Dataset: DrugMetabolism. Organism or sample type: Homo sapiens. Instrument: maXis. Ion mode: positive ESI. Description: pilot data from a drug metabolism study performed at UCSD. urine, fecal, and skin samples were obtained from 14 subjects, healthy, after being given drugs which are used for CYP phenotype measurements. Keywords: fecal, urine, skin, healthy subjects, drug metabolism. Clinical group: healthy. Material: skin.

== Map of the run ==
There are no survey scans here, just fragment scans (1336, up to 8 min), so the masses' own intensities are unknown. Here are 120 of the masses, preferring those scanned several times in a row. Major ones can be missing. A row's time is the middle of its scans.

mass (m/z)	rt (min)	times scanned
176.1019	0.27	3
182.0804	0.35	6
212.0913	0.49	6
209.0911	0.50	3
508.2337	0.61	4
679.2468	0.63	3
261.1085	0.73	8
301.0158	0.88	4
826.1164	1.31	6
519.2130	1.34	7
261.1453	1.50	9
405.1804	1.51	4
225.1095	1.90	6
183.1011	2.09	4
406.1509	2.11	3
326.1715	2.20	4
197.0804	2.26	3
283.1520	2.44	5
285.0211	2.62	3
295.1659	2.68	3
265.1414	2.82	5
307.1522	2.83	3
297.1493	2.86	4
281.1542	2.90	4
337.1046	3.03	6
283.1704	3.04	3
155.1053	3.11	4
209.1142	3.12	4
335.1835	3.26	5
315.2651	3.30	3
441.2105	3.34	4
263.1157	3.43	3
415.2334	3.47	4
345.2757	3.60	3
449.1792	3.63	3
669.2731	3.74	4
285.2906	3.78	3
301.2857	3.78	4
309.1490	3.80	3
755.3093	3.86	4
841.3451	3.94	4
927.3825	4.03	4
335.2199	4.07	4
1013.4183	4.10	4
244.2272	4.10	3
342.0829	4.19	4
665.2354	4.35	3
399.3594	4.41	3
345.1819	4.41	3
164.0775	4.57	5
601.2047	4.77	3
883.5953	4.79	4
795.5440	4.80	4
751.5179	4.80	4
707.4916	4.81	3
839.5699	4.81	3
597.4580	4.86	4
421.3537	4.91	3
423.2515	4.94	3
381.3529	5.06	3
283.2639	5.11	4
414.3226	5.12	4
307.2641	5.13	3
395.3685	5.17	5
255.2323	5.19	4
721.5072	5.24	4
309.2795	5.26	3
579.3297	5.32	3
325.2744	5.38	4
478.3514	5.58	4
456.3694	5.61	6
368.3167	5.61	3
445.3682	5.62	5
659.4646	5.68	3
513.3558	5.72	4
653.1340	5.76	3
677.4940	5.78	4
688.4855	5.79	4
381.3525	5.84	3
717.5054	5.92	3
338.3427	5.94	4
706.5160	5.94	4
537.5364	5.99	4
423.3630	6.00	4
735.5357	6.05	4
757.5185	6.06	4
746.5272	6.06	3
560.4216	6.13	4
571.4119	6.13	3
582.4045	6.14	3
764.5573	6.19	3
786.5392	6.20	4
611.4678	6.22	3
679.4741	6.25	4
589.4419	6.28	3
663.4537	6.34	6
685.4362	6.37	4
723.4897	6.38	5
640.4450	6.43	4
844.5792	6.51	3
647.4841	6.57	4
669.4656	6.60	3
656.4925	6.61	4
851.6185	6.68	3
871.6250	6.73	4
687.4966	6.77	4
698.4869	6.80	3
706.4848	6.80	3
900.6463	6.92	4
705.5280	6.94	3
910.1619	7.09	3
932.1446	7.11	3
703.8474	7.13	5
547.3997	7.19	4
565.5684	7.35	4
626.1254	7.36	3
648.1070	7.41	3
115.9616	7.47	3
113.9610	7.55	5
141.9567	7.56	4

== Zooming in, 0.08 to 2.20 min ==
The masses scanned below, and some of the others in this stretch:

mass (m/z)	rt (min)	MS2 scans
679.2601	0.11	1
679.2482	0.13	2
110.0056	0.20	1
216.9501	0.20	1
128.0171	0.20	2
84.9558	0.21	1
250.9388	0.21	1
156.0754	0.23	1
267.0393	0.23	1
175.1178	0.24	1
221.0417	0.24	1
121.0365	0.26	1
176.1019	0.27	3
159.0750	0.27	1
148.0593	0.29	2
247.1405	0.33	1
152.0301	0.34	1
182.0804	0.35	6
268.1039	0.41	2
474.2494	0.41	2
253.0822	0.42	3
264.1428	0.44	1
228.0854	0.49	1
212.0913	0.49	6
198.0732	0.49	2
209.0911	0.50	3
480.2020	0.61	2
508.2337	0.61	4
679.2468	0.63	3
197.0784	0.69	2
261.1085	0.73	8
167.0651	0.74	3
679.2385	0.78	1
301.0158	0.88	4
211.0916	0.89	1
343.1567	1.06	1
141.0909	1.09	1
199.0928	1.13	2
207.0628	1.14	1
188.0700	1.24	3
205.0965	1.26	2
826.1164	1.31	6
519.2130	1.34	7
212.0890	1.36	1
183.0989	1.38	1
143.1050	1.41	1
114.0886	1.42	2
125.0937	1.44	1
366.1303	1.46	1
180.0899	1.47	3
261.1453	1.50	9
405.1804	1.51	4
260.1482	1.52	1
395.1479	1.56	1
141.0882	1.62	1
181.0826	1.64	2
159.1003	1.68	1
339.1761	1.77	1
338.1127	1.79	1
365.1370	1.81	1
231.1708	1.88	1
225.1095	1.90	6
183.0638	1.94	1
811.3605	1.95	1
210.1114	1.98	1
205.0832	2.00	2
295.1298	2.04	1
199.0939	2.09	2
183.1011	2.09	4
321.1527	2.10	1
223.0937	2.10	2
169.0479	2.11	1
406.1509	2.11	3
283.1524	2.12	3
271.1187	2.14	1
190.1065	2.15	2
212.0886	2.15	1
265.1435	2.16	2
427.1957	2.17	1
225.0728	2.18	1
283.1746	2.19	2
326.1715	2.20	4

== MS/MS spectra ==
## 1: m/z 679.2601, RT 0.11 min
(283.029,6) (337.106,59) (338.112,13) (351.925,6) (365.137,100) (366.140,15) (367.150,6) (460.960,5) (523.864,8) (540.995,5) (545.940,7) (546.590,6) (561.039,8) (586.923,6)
Formula candidates: C33H43O15+ 0.41.

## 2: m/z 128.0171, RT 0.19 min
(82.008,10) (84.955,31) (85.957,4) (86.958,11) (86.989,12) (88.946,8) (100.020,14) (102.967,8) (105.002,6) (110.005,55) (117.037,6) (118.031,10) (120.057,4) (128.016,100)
[M+H]+ of C5H5NOS; best candidate, uncertain: Pyrithione, On1ccccc1=S.

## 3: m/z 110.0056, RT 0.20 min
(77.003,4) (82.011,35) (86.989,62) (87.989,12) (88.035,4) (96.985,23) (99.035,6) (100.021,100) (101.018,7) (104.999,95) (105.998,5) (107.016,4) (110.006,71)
Elutes with scan 2, and the two masses fit one molecule, C5H5NOS, as [M+H]+ there and [M+H-H2O]+ here. The ion is then C5H4NS+.

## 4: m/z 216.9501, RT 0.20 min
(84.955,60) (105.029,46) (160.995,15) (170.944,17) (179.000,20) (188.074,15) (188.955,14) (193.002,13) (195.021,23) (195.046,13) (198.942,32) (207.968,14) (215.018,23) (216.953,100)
Neutral losses: CO to 188.955, CH2O2 to 170.944.

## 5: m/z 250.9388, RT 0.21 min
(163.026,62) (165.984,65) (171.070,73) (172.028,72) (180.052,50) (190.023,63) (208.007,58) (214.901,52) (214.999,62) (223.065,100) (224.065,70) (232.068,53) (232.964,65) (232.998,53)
Reads as inorganic or metal-containing ion. A better scan would help confirm this. (p = 0.78)

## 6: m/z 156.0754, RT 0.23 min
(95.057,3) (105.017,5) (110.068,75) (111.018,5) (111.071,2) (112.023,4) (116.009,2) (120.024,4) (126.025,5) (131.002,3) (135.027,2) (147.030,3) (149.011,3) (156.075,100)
Composition C6H10N3O2+; not identified further. A better scan would help confirm this.

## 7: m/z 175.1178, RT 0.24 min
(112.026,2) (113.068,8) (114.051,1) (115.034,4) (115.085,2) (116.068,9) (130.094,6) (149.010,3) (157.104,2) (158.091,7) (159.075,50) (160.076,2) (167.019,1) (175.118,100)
Composition C6H15N4O2+; not identified further.

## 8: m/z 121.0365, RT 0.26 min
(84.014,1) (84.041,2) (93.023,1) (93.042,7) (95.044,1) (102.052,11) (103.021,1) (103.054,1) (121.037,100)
Ion formula probably C4H6N2NaO+. Another ion of the same compound would help confirm this.

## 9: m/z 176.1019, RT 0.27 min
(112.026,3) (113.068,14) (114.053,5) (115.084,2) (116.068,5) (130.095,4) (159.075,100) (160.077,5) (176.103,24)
Level 2: Citrulline | C6H13N3O3 | [M+H]+ | NC(=O)NCCCC(N)C(=O)O.
Annotated peaks: 114.053 C5H8NO2+; 116.068 C5H10NO2+; 130.095 C5H12N3O+; 159.075 C6H11N2O3+; 176.103 C6H14N3O3+ (precursor)

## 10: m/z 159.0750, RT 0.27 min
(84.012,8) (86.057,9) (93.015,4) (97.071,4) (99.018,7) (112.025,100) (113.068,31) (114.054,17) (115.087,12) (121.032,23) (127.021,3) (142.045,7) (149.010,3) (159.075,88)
Elutes with scan 9, and together they fit one molecule, C6H13N3O3, as [M+H]+ there and [M+H-NH3]+ here. Going by this scan only: Neutral losses: CH3NO to 114.054. Low-mass fragments fit 115.087 C5H11N2O+.

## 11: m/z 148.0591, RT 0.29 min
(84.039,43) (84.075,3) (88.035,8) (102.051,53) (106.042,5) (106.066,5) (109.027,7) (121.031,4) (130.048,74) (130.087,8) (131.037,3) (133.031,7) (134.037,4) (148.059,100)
Composition C5H10NO4+; not identified further. A better scan would help confirm this.

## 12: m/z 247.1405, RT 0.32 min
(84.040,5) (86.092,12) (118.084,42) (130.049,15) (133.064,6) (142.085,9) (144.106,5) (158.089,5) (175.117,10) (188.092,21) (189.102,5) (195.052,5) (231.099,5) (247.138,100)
Ion C9H19N4O4+, likely [M+H]+ of C9H18N4O4; structure open. (p = 0.78). Class: Carboxylic acids and derivatives. A better scan would help confirm this.
Ranked candidates for C9H18N4O4 [M+H]+: CC(O)C(=O)NC(CCCNC(=N)N)C(=O)O (in silico) 0.15; something else 0.85
Annotated peaks: 130.049 C5H8NO3+; 142.085 C7H12NO2+; 175.117 C6H15N4O2+; 188.092 C8H14NO4+; 247.138 C9H19N4O4+ (precursor)

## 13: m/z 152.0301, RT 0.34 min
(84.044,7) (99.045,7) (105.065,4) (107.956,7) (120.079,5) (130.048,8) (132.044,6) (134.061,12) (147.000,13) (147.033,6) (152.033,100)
Composition C5H7NNaO3+; not identified further. Another ion of the same compound would help confirm this.

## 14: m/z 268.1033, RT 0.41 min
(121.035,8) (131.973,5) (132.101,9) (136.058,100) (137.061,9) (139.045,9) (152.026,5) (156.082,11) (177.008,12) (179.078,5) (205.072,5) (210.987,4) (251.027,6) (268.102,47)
Ion formula probably C10H14N5O4+. (p = 0.68).
Ranked candidates for C10H13N5O4 [M+H]+: Adenosine, Nc1ncnc2c1ncn2C1OC(CO)C(O)C1O 0.26; something else 0.74
Annotated peaks: 179.078 C4H11N4O4+; 205.072 C9H9N4O2+; 268.102 C10H14N5O4+ (precursor)

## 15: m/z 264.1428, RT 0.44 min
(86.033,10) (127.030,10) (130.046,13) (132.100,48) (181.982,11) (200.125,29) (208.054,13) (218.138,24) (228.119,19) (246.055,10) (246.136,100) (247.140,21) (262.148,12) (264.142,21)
Ion formula probably C11H22NO6+. A better scan would help confirm this.

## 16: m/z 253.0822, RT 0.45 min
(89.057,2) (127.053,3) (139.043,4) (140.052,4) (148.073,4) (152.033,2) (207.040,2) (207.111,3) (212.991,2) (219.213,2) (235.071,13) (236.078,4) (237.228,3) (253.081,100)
Neutral losses: H2O to 235.071, C2H6O to 207.040.

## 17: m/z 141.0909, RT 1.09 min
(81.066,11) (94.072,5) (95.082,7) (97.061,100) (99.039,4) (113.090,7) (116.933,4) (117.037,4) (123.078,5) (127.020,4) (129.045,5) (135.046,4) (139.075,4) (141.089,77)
Composition C8H13O2+; not identified further. A better scan would help confirm this. Some main peaks are unassigned, so the spectrum may be mixed.

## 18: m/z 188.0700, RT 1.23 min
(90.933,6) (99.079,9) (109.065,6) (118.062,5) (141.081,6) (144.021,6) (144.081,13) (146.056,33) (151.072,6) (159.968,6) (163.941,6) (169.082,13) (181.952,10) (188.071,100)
Ion formula probably C11H10NO2+.

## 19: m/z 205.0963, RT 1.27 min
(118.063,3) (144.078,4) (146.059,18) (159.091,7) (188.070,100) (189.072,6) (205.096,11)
[M+H]+, C11H12N2O2, C(N)(Cc1c[nH]c2ccccc12)C(=O)O, Tryptophan [level 2] The spectrum does not separate it from O=C(O)CNCc1c[nH]c2ccccc12. (Indoles and derivatives).
Annotated peaks: 146.059 C9H8NO+; 159.091 C10H11N2+; 188.070 C11H10NO2+; 205.096 C11H13N2O2+ (precursor)

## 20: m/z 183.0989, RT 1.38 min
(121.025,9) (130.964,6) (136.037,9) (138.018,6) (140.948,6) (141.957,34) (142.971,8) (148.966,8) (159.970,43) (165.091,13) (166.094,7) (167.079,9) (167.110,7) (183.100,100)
Reads as inorganic or metal-containing ion. A better scan would help confirm this. (p = 0.78)

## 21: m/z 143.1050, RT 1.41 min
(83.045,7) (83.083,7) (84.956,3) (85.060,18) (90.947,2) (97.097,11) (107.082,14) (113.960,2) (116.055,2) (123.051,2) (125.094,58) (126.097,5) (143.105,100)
Composition C8H15O2+; not identified further. A better scan would help confirm this. (p = 0.91).
Annotated peaks: 125.094 C8H13O+; 143.105 C8H15O2+ (precursor)

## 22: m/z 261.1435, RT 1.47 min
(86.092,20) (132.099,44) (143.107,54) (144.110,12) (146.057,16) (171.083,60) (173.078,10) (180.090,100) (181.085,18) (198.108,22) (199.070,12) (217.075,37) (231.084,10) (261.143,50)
Composition C11H21N2O5+; not identified further. A better scan would help confirm this.

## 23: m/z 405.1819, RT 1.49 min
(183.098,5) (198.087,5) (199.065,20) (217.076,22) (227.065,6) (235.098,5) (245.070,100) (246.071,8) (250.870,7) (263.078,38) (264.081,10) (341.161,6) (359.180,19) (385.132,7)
Ion formula probably C24H25N2O4+. A better scan would help confirm this. (p = 0.78).
Annotated peaks: 217.076 C15H9N2+; 245.070 C16H9N2O+; 263.078 C16H11N2O2+; 341.161 C23H21N2O+

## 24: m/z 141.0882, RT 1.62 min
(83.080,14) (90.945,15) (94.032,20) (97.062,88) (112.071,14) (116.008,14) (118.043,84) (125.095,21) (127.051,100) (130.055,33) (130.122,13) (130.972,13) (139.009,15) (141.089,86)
Ion formula probably C6H14NaO2+. A better scan would help confirm this. Some main peaks are unassigned, so the spectrum may be mixed.

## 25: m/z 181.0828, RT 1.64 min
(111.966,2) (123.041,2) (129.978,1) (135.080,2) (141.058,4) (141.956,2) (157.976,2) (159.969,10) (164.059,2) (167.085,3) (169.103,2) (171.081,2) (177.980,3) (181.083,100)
Reads as inorganic or metal-containing ion. A better scan would help confirm this. (p = 0.76)

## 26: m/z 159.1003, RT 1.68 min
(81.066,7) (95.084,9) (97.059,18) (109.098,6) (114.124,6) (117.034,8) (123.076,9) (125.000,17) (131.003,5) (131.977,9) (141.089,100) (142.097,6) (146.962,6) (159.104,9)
Ion C8H15O3+, likely [M+H]+ of C8H14O3; structure open. A better scan would help confirm this. (p = 0.90).
Annotated peaks: 95.084 C7H11+; 141.089 C8H13O2+

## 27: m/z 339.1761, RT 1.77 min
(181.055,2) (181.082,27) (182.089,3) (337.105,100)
Ion formula probably C16H28NaO6+. Some main peaks are unassigned, so the spectrum may be mixed.

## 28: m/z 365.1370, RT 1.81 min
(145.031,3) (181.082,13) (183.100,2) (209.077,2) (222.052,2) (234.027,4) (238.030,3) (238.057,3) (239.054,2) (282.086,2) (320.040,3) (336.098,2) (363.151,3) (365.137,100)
[M+Na]+ of C20H22O5; best candidate, uncertain: Di(propylene glycol) dibenzoate, CC(COCC(C)OC(=O)c1ccccc1)OC(=O)c1ccccc1. Another ion of the same compound would help confirm this. (p = 0.55).
Annotated peaks: 181.082 C8H14NaO3+; 209.077 C9H14NaO4+; 365.137 C20H22NaO5+ (precursor)

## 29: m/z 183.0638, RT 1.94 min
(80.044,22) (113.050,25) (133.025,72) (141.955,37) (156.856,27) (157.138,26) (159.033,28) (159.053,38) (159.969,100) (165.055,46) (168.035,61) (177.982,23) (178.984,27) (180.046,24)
Ion formula probably C9H11O4+. A better scan would help confirm this.

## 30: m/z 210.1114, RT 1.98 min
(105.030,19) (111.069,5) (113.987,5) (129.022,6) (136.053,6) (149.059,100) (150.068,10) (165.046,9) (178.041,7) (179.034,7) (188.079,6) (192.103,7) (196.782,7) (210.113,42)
Composition C11H16NO3+; not identified further. (p = 0.97). Class: Benzene and substituted derivatives. A better scan would help confirm this.
Annotated peaks: 149.059 C9H9O2+; 210.113 C11H16NO3+ (precursor)

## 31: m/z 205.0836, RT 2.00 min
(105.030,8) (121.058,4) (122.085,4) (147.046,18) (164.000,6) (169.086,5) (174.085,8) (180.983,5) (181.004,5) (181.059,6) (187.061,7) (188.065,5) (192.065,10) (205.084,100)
Ion formula probably C10H14NaO3+. A better scan would help confirm this.

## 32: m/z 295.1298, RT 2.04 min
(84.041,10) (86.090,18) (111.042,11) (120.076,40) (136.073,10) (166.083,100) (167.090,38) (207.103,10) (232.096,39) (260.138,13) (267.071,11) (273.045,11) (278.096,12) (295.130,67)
[M+H]+ of C14H18N2O5; best candidate, uncertain: Glutamylphenylalanine, NC(CCC(=O)NC(Cc1ccccc1)C(=O)O)C(=O)O. (p = 0.58). Class: Carboxylic acids and derivatives.
Ranked candidates for C14H18N2O5 [M+H]+: Glutamylphenylalanine, NC(CCC(=O)NC(Cc1ccccc1)C(=O)O)C(=O)O 0.58; something else 0.42
Annotated peaks: 167.090 C6H15O5+; 232.096 C13H14NO3+; 295.130 C14H19N2O5+ (precursor)

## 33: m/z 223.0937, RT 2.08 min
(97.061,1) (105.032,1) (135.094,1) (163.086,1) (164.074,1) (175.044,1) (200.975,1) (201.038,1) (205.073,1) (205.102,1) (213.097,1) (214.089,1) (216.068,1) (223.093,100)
Ion formula probably C10H16NaO4+. A better scan would help confirm this.

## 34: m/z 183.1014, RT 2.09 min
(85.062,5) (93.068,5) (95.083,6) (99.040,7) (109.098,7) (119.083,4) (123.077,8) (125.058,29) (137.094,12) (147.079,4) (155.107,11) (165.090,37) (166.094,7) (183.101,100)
Ion C10H15O3+, likely [M+H]+ of C10H14O3; structure open. A better scan would help confirm this. (p = 0.84).
Annotated peaks: 125.058 C7H9O2+; 137.094 C9H13O+; 147.079 C10H11O+; 155.107 C9H15O2+; 165.090 C10H13O2+; 183.101 C10H15O3+ (precursor)

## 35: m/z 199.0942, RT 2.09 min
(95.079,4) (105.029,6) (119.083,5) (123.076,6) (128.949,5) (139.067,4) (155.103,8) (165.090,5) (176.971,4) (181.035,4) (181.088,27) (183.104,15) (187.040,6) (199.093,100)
Ion formula probably C10H15O4+. The call may need more than this one scan.

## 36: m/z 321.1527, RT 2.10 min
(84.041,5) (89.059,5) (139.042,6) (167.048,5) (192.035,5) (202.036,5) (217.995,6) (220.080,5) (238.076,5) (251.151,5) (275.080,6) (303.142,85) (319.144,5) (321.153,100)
Formula candidates: C13H22N4NaO4+ 0.11. Neutral losses: H2O to 303.142. Low-mass fragments fit 89.059 C4H9O2+.

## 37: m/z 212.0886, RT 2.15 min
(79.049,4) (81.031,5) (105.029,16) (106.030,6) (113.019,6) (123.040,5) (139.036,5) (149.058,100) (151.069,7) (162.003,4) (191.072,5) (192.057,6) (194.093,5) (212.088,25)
Ion C8H15NNaO4+, likely [M+Na]+ of C8H15NO4; structure open. (p = 0.91). Class: Carboxylic acids and derivatives. Another ion of the same compound would help confirm this.
Annotated peaks: 113.019 C3H6NaO3+; 123.040 C5H8NaO2+; 139.036 C5H8NaO3+; 149.058 C7H10NaO2+; 212.088 C8H15NNaO4+ (precursor)

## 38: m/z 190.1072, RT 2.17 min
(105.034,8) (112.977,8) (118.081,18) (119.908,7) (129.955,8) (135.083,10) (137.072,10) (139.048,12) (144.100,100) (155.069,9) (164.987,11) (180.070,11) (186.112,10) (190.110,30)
Appears at about the same time as scan 37, and together they fit one molecule, C8H15NO4, as [M+Na]+ there and [M+H]+ here. So this ion is probably C8H16NO4+.
Annotated peaks: 105.034 C7H5O+; 144.100 C7H14NO2+; 155.069 C8H11O3+

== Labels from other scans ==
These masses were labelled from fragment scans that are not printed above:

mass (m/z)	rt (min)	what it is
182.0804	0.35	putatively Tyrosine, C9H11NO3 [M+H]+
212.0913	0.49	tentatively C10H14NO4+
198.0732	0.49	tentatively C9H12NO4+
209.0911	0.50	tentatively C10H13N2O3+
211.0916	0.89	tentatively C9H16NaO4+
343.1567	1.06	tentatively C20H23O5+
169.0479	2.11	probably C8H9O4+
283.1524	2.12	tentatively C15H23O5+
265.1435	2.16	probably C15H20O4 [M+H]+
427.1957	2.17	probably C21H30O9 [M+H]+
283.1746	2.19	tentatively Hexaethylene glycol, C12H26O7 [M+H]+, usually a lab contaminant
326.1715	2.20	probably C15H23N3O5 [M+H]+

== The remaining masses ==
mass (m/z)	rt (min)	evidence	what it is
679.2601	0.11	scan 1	no label
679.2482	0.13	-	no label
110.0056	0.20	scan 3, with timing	probably [M+H-H2O]+ of the molecule that gives 128.0171 (tentatively Pyrithione)
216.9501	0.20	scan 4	no label
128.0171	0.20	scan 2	tentatively Pyrithione, C5H5NOS [M+H]+
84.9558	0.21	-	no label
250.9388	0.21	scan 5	probably an inorganic or metal-containing ion
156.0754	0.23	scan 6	probably C6H10N3O2+
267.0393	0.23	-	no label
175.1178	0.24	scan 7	probably C6H15N4O2+
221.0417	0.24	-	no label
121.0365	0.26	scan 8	tentatively C4H6N2NaO+
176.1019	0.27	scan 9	putatively Citrulline, C6H13N3O3 [M+H]+
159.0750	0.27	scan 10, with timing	probably [M+H-NH3]+ of the molecule that gives 176.1019 (putatively Citrulline)
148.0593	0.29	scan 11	probably C5H10NO4+
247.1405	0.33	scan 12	probably C9H18N4O4 [M+H]+
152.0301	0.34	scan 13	probably C5H7NNaO3+
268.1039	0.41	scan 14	tentatively C10H14N5O4+
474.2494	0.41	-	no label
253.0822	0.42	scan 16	no label
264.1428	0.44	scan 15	tentatively C11H22NO6+
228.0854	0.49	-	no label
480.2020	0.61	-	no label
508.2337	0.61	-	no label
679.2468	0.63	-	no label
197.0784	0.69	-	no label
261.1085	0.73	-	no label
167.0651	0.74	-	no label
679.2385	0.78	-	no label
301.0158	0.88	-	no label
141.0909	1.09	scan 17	probably C8H13O2+ (the spectrum may be mixed)
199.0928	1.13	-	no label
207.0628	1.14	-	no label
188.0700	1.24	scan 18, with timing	probably [M+H-NH3]+ of the molecule that gives 205.0965 (putatively Tryptophan or an isomer)
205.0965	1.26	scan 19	putatively Tryptophan or an isomer, C11H12N2O2 [M+H]+
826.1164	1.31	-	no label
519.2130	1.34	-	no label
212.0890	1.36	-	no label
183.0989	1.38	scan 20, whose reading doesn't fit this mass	no label
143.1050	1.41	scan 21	probably C8H15O2+
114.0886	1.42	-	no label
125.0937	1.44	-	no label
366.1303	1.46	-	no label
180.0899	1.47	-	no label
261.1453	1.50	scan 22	probably C11H21N2O5+
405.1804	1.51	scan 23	tentatively C24H25N2O4+
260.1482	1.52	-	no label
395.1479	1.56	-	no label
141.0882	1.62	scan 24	tentatively C6H14NaO2+ (the spectrum may be mixed)
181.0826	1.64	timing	probably [M+Na]+ of the molecule that gives 159.1003 (C8H14O3)
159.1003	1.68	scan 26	probably C8H14O3 [M+H]+
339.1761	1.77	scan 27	tentatively C16H28NaO6+ (the spectrum may be mixed)
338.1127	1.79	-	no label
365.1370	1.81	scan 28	tentatively Di(propylene glycol) dibenzoate, C20H22O5 [M+Na]+, usually a lab contaminant
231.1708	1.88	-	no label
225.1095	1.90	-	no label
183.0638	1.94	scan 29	tentatively C9H11O4+
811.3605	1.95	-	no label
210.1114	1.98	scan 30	probably C11H16NO3+
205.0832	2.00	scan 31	tentatively C10H14NaO3+
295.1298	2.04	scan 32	tentatively Glutamylphenylalanine, C14H18N2O5 [M+H]+
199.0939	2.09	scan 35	tentatively C10H15O4+
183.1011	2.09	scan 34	probably C10H14O3 [M+H]+
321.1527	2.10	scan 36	no label
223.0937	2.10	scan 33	tentatively C10H16NaO4+
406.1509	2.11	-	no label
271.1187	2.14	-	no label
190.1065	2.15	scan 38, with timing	probably [M+H]+ of the molecule that gives 212.0886 (C8H15NO4)
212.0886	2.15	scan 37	probably C8H15NO4 [M+Na]+
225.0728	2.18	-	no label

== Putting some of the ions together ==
- At 0.20 min, 2 masses probably come from one molecule, tentatively Pyrithione (C5H5NOS): 128.0171 [M+H]+ and 110.0056 [M+H-H2O]+.
- At 0.27 min, 2 masses probably come from one molecule, putatively Citrulline (C6H13N3O3): 176.1019 [M+H]+ and 159.0750 [M+H-NH3]+.
- At 1.26 min, 2 masses probably come from one molecule, putatively Tryptophan or an isomer (C11H12N2O2): 205.0965 [M+H]+ and 188.0700 [M+H-NH3]+.
- At 1.68 min, 2 masses probably come from one molecule, C8H14O3: 159.1003 [M+H]+ and 181.0826 [M+Na]+.
- At 2.15 min, 2 masses probably come from one molecule, C8H15NO4: 212.0886 [M+Na]+ and 190.1065 [M+H]+.